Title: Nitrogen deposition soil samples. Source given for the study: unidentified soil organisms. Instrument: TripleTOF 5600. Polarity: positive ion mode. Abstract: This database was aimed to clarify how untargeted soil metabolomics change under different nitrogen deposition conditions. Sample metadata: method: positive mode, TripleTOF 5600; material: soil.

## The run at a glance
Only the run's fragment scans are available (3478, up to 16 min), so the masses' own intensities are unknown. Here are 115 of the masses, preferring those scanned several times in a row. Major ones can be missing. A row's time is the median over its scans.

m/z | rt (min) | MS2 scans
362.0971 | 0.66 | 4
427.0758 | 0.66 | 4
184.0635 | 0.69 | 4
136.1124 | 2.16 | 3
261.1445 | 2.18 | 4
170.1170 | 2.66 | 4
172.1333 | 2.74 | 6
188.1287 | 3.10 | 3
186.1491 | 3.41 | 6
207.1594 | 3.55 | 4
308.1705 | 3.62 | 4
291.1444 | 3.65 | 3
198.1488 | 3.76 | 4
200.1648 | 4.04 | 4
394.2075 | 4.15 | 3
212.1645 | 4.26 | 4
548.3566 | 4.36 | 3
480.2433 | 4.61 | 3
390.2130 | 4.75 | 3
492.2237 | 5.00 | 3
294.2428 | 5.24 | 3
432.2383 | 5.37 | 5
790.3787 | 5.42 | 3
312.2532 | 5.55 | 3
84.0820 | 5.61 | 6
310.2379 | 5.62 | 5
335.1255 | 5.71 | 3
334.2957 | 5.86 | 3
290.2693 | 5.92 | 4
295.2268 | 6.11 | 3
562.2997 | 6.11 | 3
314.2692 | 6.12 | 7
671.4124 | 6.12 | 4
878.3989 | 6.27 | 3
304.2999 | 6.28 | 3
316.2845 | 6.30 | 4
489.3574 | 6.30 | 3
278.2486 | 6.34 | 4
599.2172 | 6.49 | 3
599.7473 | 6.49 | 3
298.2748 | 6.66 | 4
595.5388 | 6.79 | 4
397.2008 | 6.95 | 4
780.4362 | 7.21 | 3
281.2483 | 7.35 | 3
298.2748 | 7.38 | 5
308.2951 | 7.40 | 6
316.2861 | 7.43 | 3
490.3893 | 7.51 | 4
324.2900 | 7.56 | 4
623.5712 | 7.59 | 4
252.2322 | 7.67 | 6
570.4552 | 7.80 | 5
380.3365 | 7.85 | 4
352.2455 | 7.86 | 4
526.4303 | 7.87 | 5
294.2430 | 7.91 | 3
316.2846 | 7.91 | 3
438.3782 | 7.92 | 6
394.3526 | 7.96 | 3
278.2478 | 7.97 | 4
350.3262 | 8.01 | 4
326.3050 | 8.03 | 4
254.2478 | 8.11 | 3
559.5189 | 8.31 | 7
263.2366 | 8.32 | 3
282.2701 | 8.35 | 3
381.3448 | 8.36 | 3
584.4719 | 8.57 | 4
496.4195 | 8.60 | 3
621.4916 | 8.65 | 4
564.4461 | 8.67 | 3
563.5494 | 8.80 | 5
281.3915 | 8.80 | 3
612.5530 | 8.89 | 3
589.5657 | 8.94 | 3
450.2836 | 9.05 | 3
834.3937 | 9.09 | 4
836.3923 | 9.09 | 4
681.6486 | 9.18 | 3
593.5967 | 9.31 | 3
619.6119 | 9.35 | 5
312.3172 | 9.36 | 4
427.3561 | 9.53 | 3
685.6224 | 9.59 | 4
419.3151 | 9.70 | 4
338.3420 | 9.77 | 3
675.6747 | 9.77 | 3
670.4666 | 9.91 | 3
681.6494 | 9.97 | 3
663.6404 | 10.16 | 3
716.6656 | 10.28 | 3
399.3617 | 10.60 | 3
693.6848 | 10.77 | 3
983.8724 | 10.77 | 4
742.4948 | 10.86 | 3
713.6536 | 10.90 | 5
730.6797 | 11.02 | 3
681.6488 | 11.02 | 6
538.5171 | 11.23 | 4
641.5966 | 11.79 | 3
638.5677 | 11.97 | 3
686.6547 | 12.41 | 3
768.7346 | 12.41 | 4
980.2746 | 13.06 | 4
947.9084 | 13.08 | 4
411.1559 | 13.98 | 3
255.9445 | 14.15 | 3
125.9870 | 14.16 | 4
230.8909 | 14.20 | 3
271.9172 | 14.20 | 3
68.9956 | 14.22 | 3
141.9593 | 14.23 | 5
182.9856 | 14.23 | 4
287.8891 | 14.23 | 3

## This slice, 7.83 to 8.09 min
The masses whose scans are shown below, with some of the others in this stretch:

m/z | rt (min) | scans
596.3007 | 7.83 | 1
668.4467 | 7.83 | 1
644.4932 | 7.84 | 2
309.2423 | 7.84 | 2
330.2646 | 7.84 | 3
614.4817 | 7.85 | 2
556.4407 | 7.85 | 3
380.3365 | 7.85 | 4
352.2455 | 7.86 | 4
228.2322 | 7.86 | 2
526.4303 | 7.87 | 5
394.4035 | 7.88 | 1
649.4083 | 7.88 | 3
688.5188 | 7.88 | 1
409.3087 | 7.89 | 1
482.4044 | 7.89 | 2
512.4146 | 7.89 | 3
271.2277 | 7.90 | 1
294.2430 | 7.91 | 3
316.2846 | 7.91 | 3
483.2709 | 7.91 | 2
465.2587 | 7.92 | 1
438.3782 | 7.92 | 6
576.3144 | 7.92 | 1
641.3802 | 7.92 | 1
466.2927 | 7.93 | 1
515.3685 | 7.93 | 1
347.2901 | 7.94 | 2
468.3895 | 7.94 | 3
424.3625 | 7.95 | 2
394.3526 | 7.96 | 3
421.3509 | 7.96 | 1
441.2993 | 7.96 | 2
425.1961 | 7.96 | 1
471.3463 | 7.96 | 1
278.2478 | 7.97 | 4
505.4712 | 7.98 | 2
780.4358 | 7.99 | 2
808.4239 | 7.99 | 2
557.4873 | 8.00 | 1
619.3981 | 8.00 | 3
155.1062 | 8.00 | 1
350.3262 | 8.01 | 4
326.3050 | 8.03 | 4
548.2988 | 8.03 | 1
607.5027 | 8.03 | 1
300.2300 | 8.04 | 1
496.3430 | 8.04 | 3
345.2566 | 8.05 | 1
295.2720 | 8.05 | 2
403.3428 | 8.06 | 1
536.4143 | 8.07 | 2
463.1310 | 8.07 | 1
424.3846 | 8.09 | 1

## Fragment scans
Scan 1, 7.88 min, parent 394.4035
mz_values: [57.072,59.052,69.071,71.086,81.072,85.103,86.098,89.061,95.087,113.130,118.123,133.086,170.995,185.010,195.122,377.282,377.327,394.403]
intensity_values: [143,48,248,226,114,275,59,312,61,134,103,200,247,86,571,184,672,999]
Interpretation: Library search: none. No formula scored well. Fragments with one fitting formula: 118.123 C6H16NO+, 95.087 C7H11+, 89.061 C4H9O2+, 86.098 C5H12N+, 71.086 C5H11+, 69.071 C5H9+, 57.072 C4H9+.

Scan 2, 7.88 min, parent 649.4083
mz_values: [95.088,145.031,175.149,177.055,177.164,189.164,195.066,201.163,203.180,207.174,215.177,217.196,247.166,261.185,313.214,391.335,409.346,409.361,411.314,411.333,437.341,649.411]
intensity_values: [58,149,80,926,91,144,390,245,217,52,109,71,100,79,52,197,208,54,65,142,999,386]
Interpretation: Tentatively Eucalyptolic acid, COc1cc(C=CC(=O)OC2C(O)CC3(C)C(CCC4(C)C3CC=C3C5CC(C)(C)CCC5(C(=O)O)CCC34C)C2(C)C)ccc1O or a related isomer (C40H56O7, [M+H]+). Likely class: Prenol lipids.
Peak formulas, by exact mass:
175.149 C13H19+
177.055 C10H9O3+
177.164 C13H21+
189.164 C14H21+
195.066 C10H11O4+
201.163 C15H21+
203.180 C15H23+
207.174 C14H23O+
217.196 C16H25+
261.185 C17H25O2+
313.214 C21H29O2+
391.335 C29H43+
409.346 C29H45O+
411.314 C24H43O5+
437.341 C30H45O2+
649.411 C40H57O7+ precursor

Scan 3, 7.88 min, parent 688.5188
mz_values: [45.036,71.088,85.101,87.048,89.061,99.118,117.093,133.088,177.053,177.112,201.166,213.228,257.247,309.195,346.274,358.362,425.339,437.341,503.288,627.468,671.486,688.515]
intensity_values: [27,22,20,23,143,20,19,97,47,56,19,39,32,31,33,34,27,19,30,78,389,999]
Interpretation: Ion formula probably C34H74NO12+.
Peak formulas, by exact mass:
85.101 C6H13+
89.061 C4H9O2+
99.118 C7H15+
177.053 C10H9O3+
177.112 C8H17O4+
201.166 C15H21+
257.247 C16H33O2+
346.274 C22H36NO2+
627.468 C32H67O11+ (loss of C2H7NO)
688.515 C34H74NO12+ precursor

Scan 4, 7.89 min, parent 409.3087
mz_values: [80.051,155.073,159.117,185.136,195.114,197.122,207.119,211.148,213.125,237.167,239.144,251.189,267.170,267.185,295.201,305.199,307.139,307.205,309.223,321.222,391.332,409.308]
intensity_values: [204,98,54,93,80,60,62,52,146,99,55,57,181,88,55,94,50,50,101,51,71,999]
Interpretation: Ion formula probably C28H41O2+. This scan alone may not settle the call.

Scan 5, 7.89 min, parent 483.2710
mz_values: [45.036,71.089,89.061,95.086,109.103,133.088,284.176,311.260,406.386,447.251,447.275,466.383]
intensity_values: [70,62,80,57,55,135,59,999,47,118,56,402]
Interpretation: Ion C22H44O9P+, likely [M+H]+ of C22H43O9P; structure open. Likely class: Glycerophospholipids.
Peak formulas, by exact mass:
89.061 C4H9O2+
95.086 C7H11+
109.103 C8H13+
311.260 C19H35O3+
447.251 C22H40O7P+ (loss of 2 H2O)

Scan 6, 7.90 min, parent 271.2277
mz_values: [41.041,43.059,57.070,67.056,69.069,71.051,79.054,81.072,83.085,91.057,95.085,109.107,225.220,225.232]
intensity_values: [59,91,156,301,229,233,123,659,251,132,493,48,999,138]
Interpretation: Tentatively 5-Oxohexadecanoic acid, CCCCCCCCCCCC(=O)CCCC(=O)O or a related isomer (C16H30O3, [M+H]+). Likely class: Fatty Acyls.
Peak formulas, by exact mass:
57.070 C4H9+
67.056 C5H7+
69.069 C5H9+
79.054 C6H7+
83.085 C6H11+
95.085 C7H11+
225.220 C15H29O+ (loss of CH2O2)

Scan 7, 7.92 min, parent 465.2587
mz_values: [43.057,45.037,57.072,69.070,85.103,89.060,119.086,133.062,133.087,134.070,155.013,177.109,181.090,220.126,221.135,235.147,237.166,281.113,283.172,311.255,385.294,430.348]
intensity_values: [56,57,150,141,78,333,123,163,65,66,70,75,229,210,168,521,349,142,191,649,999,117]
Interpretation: Ion formula probably C22H42O8P+. Another ion of the same compound would help confirm this.
Peak formulas, by exact mass:
69.070 C5H9+
89.060 C4H9O2+
119.086 C9H11+
133.087 C6H13O3+
221.135 C17H17+
237.166 C18H21+
281.113 C11H22O6P+
283.172 C19H23O2+
385.294 C22H41O5+ (loss of HPO3)

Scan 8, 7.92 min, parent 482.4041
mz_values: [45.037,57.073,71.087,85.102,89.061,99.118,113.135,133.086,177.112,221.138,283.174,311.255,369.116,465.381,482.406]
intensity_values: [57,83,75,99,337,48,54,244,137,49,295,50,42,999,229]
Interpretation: Ion C25H56NO7+, likely [M+NH4]+ of C25H52O7; structure open. Likely class: Organooxygen compounds.
Peak formulas, by exact mass:
71.087 C5H11+
85.102 C6H13+
99.118 C7H15+
283.174 C12H27O7+
465.381 C25H53O7+ (loss of NH3)
482.406 C25H56NO7+ precursor
Structure candidates for C25H52O7 [M+NH4]+, most likely first:
CCCCCCCCCCCCCOCCOCCOCCOCCOCCOCCO (0.33)
CC(C)CCCCCCCCCCOCCOCCOCCOCCOCCOCCO (0.15)
something else (0.52)

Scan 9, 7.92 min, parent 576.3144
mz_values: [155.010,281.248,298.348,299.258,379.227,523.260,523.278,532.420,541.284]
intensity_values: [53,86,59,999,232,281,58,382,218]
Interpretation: A weak lead: LPI 15:0, C24H47O12P, [M+NH4]+.
Peak formulas, by exact mass:
155.010 C3H8O5P+
281.248 C18H33O2+
298.348 C20H44N+
299.258 C18H35O3+
379.227 C18H36O6P+

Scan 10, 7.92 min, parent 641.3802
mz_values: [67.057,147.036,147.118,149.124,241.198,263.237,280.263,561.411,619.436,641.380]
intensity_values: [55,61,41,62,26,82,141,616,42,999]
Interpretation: Ion formula probably C39H54NaO6+. Another ion of the same compound would help confirm this.

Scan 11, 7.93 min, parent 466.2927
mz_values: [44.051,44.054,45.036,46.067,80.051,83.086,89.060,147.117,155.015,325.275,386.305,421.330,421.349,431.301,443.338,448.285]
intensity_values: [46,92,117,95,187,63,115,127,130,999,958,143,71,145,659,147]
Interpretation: Lipid: LPE 17:1 (C22H44NO7P, [M+H]+). Double-bond position and branching are not determined.
Peak formulas, by exact mass:
80.051 C5H6N+
83.086 C6H11+
89.060 C4H9O2+
147.117 C11H15+
325.275 C20H37O3+
448.285 C22H43NO6P+ (loss of H2O)

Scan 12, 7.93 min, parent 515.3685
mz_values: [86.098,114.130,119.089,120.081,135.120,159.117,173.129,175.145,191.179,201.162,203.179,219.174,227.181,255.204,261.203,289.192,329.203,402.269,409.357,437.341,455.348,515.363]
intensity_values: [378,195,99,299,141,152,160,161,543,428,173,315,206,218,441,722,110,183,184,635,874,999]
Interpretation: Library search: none. No formula scored well. Losses from the precursor: C2H4O2 to 455.348. Fragments with one fitting formula: 86.098 C5H12N+.

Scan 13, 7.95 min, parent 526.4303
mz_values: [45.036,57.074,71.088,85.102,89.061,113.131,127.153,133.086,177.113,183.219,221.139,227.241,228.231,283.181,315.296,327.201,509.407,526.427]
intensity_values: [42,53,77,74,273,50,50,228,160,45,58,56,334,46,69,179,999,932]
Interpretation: The ion is C27H60NO8+. Likely class: Organooxygen compounds.
Peak formulas, by exact mass:
85.102 C6H13+
113.131 C8H17+
228.231 C14H30NO+
327.201 C14H31O8+
509.407 C27H57O8+ (loss of NH3)
526.427 C27H60NO8+ precursor

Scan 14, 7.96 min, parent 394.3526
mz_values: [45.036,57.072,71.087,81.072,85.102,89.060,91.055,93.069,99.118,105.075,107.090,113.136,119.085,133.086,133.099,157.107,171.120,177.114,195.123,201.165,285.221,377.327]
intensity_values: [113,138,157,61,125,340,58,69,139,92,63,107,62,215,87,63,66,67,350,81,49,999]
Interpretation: Ion C21H48NO5+, likely [M+NH4]+ of C21H44O5; structure open. Likely class: Organooxygen compounds.
Peak formulas, by exact mass:
71.087 C5H11+
85.102 C6H13+
91.055 C7H7+
93.069 C7H9+
99.118 C7H15+
119.085 C9H11+
195.123 C8H19O5+
201.165 C15H21+
377.327 C21H45O5+ (loss of NH3)
Structure candidates for C21H44O5 [M+NH4]+, most likely first:
2-[2-[2-(2-tridecoxyethoxy)ethoxy]ethoxy]ethanol, CCCCCCCCCCCCCOCCOCCOCCOCCO (0.38)
2-[2-[2-[2-(11-methyldodecoxy)ethoxy]ethoxy]ethoxy]ethanol, CC(C)CCCCCCCCCCOCCOCCOCCOCCO (0.09)
something else (0.53)

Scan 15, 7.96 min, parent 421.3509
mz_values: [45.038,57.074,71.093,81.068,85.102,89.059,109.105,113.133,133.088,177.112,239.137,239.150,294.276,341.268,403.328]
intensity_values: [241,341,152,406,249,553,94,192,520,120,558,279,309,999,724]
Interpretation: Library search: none. No formula scored well. Fragments with one fitting formula: 113.133 C8H17+, 89.059 C4H9O2+, 85.102 C6H13+.

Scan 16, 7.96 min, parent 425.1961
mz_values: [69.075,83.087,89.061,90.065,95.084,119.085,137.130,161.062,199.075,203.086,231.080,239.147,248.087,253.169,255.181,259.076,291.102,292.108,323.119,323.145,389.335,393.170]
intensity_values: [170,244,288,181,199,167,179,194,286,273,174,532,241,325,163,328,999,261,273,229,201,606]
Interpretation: Ion formula probably C25H29O6+. This scan alone may not settle the call.
Peak formulas, by exact mass:
83.087 C6H11+
95.084 C7H11+
119.085 C9H11+
199.075 C13H11O2+
203.086 C16H11+
231.080 C17H11O+
291.102 C19H15O3+
323.145 C24H19O+
393.170 C24H25O5+ (loss of CH4O)

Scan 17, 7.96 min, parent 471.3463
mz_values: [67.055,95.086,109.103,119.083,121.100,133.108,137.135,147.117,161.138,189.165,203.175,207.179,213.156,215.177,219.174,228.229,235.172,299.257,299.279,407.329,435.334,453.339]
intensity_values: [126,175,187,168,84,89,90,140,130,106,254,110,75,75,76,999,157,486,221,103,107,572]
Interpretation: The ion is C30H47O4+. Likely class: Prenol lipids.
Peak formulas, by exact mass:
67.055 C5H7+
95.086 C7H11+
109.103 C8H13+
121.100 C9H13+
147.117 C11H15+
189.165 C14H21+
215.177 C16H23+
219.174 C15H23O+
235.172 C15H23O2+
299.257 C18H35O3+
407.329 C29H43O+ (loss of CH2O2 + H2O)
453.339 C30H45O3+ (loss of H2O)

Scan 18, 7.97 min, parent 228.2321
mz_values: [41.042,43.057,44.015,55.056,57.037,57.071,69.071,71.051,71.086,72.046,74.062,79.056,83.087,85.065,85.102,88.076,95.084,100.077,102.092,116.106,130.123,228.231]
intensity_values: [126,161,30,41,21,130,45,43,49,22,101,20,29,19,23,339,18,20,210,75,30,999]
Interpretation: [M+H]+ of C14H29NO; probably Tetradecanamide, CCCCCCCCCCCCCC(N)=O or a near isomer. Likely class: Fatty Acyls.
Peak formulas, by exact mass:
57.071 C4H9+
69.071 C5H9+
71.086 C5H11+
72.046 C3H6NO+
74.062 C3H8NO+
79.056 C6H7+
83.087 C6H11+
85.065 C5H9O+
85.102 C6H13+
88.076 C4H10NO+
95.084 C7H11+
100.077 C5H10NO+
102.092 C5H12NO+
116.106 C6H14NO+
130.123 C7H16NO+ (loss of C7H14)
228.231 C14H30NO+ precursor

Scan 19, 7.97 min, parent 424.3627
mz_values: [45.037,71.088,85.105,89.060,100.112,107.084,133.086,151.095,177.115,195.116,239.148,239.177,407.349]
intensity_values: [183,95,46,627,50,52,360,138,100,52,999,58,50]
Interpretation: Tentatively Laureth-5, CCCCCCCCCCCCOCCOCCOCCOCCOCCO or a related isomer (C22H46O6, [M+NH4]+). Likely class: Organooxygen compounds.
Peak formulas, by exact mass:
239.148 C10H23O6+

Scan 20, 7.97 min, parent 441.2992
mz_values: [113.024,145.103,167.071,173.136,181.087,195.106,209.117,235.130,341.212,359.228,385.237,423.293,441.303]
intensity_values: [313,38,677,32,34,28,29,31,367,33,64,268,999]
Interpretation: Tentatively C=C1CCC2C3(C)CC(C=C(C)C)OC3CCC2(C)C1Cc1c(OC)oc(C)c(C)c1=O or a related isomer (C28H40O4, [M+H]+).
Peak formulas, by exact mass:
113.024 C5H5O3+
167.071 C9H11O3+
181.087 C10H13O3+
209.117 C12H17O3+
341.212 C22H29O3+
385.237 C24H33O4+ (loss of C4H8)
423.293 C28H39O3+ (loss of H2O)
441.303 C28H41O4+ precursor
Structure candidates, most likely first:
C=C1CCC2C3(C)CC(C=C(C)C)OC3CCC2(C)C1Cc1c(OC)oc(C)c(C)c1=O as [M+H]+ (0.34)
C=C1CCC2C(C)(CC(O)C=C(C)C)C(O)CCC2(C)C1Cc1c(OC)oc(C)c(C)c1=O as [M+H-H2O]+ (0.12)
C=C1CCC2C3(C)CC(C=C(C)C)OC3CCC2(C)C1Cc1c(OC)c(C)c(C)oc1=O as [M+H]+ (0.06)
C=C(C)CC1CC2C(CCC3(C)C(Cc4c(OC)oc(C)c(C)c4=O)C(=C)CCC23C)O1 as [M+H]+ (0.04)
something else (0.44)

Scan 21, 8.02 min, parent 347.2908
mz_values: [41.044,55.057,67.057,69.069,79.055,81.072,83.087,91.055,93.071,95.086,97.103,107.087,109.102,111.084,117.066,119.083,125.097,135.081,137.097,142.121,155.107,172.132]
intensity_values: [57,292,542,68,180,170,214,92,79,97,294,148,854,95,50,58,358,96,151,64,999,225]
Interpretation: Ion formula probably C18H39N2O4+.
Peak formulas, by exact mass:
69.069 C5H9+
79.055 C6H7+
83.087 C6H11+
91.055 C7H7+
93.071 C7H9+
95.086 C7H11+
97.103 C7H13+
107.087 C8H11+
109.102 C8H13+
117.066 C4H9N2O2+
125.097 C8H13O+
135.081 C9H11O+
137.097 C9H13O+
155.107 C9H15O2+
172.132 C9H18NO2+

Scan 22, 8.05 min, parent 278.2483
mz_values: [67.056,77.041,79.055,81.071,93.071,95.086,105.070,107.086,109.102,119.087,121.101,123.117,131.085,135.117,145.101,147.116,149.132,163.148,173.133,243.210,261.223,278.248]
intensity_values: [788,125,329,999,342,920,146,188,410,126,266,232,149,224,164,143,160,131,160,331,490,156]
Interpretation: The ion is C18H32NO+. Likely class: Fatty Acyls.
Peak formulas, by exact mass:
67.056 C5H7+
79.055 C6H7+
81.071 C6H9+
93.071 C7H9+
95.086 C7H11+
105.070 C8H9+
107.086 C8H11+
109.102 C8H13+
119.087 C9H11+
121.101 C9H13+
123.117 C9H15+
131.085 C10H11+
135.117 C10H15+
145.101 C11H13+
147.116 C11H15+
149.132 C11H17+
163.148 C12H19+
243.210 C18H27+ (loss of H2O + NH3)
261.223 C18H29O+ (loss of NH3)
278.248 C18H32NO+ precursor

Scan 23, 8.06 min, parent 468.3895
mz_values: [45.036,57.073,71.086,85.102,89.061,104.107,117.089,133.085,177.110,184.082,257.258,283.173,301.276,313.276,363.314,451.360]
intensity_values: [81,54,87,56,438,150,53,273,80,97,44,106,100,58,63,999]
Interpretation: Tentatively Hexaethylene glycol monododecyl ether, CCCCCCCCCCCCOCCOCCOCCOCCOCCOCCO or a related isomer (C24H50O7, [M+NH4]+). Likely class: Organooxygen compounds.
Peak formulas, by exact mass:
71.086 C5H11+
85.102 C6H13+
184.082 C5H14NO6+
283.173 C12H27O7+
451.360 C24H51O7+ (loss of NH3)

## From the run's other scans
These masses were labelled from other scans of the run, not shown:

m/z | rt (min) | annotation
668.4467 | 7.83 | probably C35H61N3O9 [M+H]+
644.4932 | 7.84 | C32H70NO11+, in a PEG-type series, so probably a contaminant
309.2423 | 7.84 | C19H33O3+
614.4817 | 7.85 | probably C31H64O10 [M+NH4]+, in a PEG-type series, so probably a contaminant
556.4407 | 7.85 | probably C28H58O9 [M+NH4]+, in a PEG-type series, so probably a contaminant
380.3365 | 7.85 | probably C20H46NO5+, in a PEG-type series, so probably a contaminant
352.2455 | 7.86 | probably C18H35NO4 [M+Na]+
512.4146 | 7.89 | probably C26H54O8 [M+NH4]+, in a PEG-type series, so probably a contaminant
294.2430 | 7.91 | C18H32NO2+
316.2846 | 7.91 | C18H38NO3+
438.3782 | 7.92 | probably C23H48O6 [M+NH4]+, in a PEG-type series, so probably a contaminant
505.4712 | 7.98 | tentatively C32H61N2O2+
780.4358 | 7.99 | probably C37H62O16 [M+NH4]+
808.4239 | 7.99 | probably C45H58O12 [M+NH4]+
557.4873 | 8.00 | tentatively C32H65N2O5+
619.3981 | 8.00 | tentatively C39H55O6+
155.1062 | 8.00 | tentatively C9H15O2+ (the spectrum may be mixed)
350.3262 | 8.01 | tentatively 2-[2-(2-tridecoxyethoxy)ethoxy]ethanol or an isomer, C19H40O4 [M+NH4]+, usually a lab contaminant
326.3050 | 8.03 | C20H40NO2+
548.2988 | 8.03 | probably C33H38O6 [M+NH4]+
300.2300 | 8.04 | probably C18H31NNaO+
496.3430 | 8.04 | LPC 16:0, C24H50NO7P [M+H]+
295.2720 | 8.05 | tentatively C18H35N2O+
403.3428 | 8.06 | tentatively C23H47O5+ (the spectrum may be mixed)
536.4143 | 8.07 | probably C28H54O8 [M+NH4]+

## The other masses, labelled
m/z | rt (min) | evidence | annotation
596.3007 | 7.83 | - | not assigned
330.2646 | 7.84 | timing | probably [M+H]+ of the molecule that gives 352.2455 (C18H35NO4)
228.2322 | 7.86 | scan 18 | likely Tetradecanamide or an isomer, C14H29NO [M+H]+, usually a lab contaminant
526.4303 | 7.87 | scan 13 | C27H60NO8+, in a PEG-type series, so probably a contaminant
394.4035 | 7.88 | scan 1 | not assigned
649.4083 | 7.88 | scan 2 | tentatively Eucalyptolic acid or an isomer, C40H56O7 [M+H]+
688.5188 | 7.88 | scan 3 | tentatively C34H74NO12+, in a PEG-type series, so probably a contaminant
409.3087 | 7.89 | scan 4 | tentatively C28H41O2+
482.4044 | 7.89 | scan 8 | probably C25H52O7 [M+NH4]+, in a PEG-type series, so probably a contaminant
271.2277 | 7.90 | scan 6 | tentatively 5-Oxohexadecanoic acid or an isomer, C16H30O3 [M+H]+
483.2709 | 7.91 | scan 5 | probably C22H43O9P [M+H]+
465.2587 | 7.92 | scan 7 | tentatively C22H42O8P+
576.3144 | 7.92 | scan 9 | tentatively LPI 15:0, C24H47O12P [M+NH4]+
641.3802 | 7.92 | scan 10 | tentatively C39H54NaO6+
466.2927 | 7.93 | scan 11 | LPE 17:1, C22H44NO7P [M+H]+
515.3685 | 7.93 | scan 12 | not assigned
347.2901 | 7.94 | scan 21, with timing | probably [M+NH4]+ of the molecule that gives 352.2455 (C18H35NO4)
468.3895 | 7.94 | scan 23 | tentatively Hexaethylene glycol monododecyl ether or an isomer, C24H50O7 [M+NH4]+, usually a lab contaminant
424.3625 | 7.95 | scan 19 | tentatively Laureth-5 or an isomer, C22H46O6 [M+NH4]+, usually a lab contaminant
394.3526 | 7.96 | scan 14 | probably C21H44O5 [M+NH4]+, in a PEG-type series, so probably a contaminant
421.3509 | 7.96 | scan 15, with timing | probably [M+H]+ of the molecule that gives 438.3782 (C23H48O6), in a PEG-type series, so probably a contaminant
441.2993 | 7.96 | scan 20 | tentatively C=C1CCC2C3(C)CC(C=C(C)C)OC3CCC2(C)C1Cc1c(OC)oc(C)c(C)c1=O or an isomer, C28H40O4 [M+H]+
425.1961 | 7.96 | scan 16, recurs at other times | tentatively C25H29O6+ (perhaps background, or a peak's tail)
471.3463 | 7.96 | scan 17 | C30H47O4+
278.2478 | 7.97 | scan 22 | C18H32NO+
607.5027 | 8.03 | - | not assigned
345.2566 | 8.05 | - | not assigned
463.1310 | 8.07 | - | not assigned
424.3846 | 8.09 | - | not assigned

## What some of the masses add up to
- At 7.86 min, 3 masses probably come from one molecule, C18H35NO4: 352.2455 [M+Na]+, 330.2646 [M+H]+ and 347.2901 [M+NH4]+.
- At 7.92 min, 2 masses probably come from one molecule, C23H48O6, in a PEG-type series, so probably a contaminant: 438.3782 [M+NH4]+ and 421.3509 [M+H]+.